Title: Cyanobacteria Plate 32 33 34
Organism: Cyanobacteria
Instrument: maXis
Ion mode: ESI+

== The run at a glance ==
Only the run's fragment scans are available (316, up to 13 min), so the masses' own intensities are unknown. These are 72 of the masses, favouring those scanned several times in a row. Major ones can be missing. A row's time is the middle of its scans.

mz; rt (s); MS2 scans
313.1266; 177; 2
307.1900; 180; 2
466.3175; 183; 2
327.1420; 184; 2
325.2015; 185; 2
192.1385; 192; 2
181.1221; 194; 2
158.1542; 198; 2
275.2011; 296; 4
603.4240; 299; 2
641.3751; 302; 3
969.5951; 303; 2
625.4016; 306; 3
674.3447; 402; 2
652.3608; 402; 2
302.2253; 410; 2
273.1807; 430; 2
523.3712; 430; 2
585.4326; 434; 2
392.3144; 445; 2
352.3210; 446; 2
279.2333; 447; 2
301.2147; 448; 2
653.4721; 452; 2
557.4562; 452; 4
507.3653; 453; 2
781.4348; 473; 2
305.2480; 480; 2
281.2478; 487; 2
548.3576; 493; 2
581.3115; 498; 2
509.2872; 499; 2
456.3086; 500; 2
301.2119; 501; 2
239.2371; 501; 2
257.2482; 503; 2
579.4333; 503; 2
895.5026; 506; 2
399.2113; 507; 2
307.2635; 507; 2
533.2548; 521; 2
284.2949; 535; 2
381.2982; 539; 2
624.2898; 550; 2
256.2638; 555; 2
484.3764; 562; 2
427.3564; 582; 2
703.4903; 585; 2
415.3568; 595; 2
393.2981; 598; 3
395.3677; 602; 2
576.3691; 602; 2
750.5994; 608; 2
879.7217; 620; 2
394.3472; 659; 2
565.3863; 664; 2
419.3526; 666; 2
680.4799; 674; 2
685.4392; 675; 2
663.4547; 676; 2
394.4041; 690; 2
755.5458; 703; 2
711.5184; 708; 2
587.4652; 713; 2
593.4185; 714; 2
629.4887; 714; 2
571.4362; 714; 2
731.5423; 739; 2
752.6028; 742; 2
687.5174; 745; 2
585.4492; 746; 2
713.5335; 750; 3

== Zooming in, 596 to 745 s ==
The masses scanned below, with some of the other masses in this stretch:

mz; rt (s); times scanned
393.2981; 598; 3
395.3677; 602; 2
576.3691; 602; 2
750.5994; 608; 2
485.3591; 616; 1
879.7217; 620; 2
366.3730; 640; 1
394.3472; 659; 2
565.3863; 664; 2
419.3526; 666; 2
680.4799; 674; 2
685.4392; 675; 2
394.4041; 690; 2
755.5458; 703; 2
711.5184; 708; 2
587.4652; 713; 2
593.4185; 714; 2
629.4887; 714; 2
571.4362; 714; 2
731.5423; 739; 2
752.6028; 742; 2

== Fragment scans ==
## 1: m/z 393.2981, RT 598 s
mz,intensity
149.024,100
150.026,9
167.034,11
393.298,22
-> Likely formula C22H42O4 ([M+Na]+, ion C22H42NaO4+).

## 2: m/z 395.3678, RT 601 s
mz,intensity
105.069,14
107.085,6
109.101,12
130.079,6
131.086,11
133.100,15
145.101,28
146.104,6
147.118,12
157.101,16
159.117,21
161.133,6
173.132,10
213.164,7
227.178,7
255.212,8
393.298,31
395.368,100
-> Ion formula probably C29H47+. A better scan would help confirm this.
Peak assignments: 395.368 = C29H47+ (precursor); 255.212 = C19H27+; 227.178 = C17H23+; 213.164 = C16H21+; 173.132 = C13H17+; 161.133 = C12H17+; 159.117 = C12H15+; 157.101 = C12H13+; 145.101 = C11H13+; 133.100 = C10H13+; 131.086 = C10H11+; 109.101 = C8H13+; 107.085 = C8H11+
Candidates, with the chance of each: Ikshusterol, CCC(CCC(C)C1CCC2C3C(O)C=C4CC(O)CCC4(C)C3CCC12C)C(C)C as [M+H-2H2O]+, p=15%; Stigmast-4-ene-3,6-diol, CCC(CCC(C)C1CCC2C3CC(O)C4=CC(O)CCC4(C)C3CCC12C)C(C)C as [M+H-2H2O]+, p=4%; CCC(CCC(C)C1CCC2C3C=CC4=CC=CCC4(C)C3CCC12C)C(C)C as [M+H]+, p=3%; something else, p=78%

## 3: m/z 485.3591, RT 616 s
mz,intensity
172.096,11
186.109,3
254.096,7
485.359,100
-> Ion formula probably C26H49N2O6+.
Peak assignments: 485.359 = C26H49N2O6+ (precursor); 172.096 = C8H14NO3+
Candidates for C26H48N2O6 [M+H]+, with the chance of each: CCCNC(=O)CCC(NC(=O)CCCCCCCCCCCCCCCCC(=O)O)C(=O)O, p=36%; CC(=O)NCCCCC(NC(=O)CCCCCCCCCCCCCCCCC(=O)O)C(=O)O, p=9%; CC(C)NC(=O)CCC(NC(=O)CCCCCCCCCCCCCCCCC(=O)O)C(=O)O, p=5%; something else, p=50%

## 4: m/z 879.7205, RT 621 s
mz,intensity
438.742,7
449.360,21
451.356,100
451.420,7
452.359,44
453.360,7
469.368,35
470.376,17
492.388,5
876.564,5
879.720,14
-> Ion formula probably C58H96NaO4+.
Peak assignments: 879.720 = C58H96NaO4+ (precursor); 470.376 = C31H50O3+•; 469.368 = C31H49O3+

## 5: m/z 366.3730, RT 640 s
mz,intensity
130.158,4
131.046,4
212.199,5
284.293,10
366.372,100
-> The ion is C24H48NO+.
Peak assignments: 366.372 = C24H48NO+ (precursor); 284.293 = C18H38NO+; 212.199 = C13H26NO+; 130.158 = C8H20N+
Candidates for C24H47NO [M+H]+, with the chance of each: N-cyclohexyloctadecanamide, CCCCCCCCCCCCCCCCCC(=O)NC1CCCCC1, p=11%; something else, p=89%

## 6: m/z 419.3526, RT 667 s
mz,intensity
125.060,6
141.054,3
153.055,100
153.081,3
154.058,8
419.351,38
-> Likely formula C27H46O3 ([M+H]+, ion C27H47O3+).
Peak assignments: 419.351 = C27H47O3+ (precursor); 153.055 = C8H9O3+; 125.060 = C7H9O2+
Candidates for C27H46O3 [M+H]+, with the chance of each: CCCCCCCCCCCCCCCCCCCCC1=CC(=O)C=C(OC)C1=O (in silico), p=8%; COc1c(O)cc(O)cc1CCC(C)CCCC(C)CCCC(C)CCC=C(C)C, p=4%; something else, p=88%

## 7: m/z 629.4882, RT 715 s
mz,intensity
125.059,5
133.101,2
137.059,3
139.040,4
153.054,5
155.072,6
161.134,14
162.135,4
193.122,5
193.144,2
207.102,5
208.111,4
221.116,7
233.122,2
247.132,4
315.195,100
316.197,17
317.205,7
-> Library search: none. Tentative formulas, best first: C38H65N2O5+ 0.25.

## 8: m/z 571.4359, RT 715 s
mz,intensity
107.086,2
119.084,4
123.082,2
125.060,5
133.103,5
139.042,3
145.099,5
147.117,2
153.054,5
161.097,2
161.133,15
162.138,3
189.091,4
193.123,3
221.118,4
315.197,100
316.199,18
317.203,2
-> The ion is C36H59O5+.
Peak assignments: 315.197 = C20H27O3+; 161.133 = C12H17+; 153.054 = C8H9O3+; 125.060 = C7H9O2+

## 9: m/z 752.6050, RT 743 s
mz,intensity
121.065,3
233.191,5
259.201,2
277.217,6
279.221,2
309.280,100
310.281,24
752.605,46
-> Likely formula C44H78O8 ([M+NH4]+, ion C44H82NO8+). Likely class: Benzene and substituted derivatives.
Peak assignments: 752.605 = C44H82NO8+ (precursor); 309.280 = C20H37O2+; 277.217 = C18H29O2+
Candidates for C44H78O8 [M+NH4]+, with the chance of each: CCCCCCCCC=CCCCCCCCC(=O)OCCOCCOCCOCCOCCOCCOc1ccc(CCCCCCCC)cc1 (in silico), p=20%; something else, p=80%

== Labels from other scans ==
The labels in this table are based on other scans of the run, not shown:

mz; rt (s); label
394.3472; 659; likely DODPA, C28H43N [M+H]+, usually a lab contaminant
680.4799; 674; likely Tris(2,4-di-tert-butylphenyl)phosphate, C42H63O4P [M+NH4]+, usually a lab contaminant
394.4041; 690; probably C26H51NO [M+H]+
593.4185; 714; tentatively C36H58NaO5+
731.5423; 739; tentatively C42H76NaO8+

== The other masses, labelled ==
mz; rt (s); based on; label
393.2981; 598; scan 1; probably C22H42O4 [M+Na]+
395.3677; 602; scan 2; tentatively C29H47+
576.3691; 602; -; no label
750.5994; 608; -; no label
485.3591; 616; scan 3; tentatively C26H49N2O6+
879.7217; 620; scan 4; tentatively C58H96NaO4+
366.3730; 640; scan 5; C24H48NO+
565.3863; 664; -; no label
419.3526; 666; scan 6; probably C27H46O3 [M+H]+
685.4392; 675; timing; probably [M+Na]+ of the molecule that gives 680.4799 (likely Tris(2,4-di-tert-butylphenyl)phosphate), usually a lab contaminant
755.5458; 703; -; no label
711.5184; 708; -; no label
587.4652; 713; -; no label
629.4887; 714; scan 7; no label
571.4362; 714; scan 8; C36H59O5+
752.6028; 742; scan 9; probably C44H78O8 [M+NH4]+

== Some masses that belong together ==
- At 674 s, 2 masses probably come from one molecule, likely Tris(2,4-di-tert-butylphenyl)phosphate (C42H63O4P), usually a lab contaminant: 680.4799 [M+NH4]+ and 685.4392 [M+Na]+.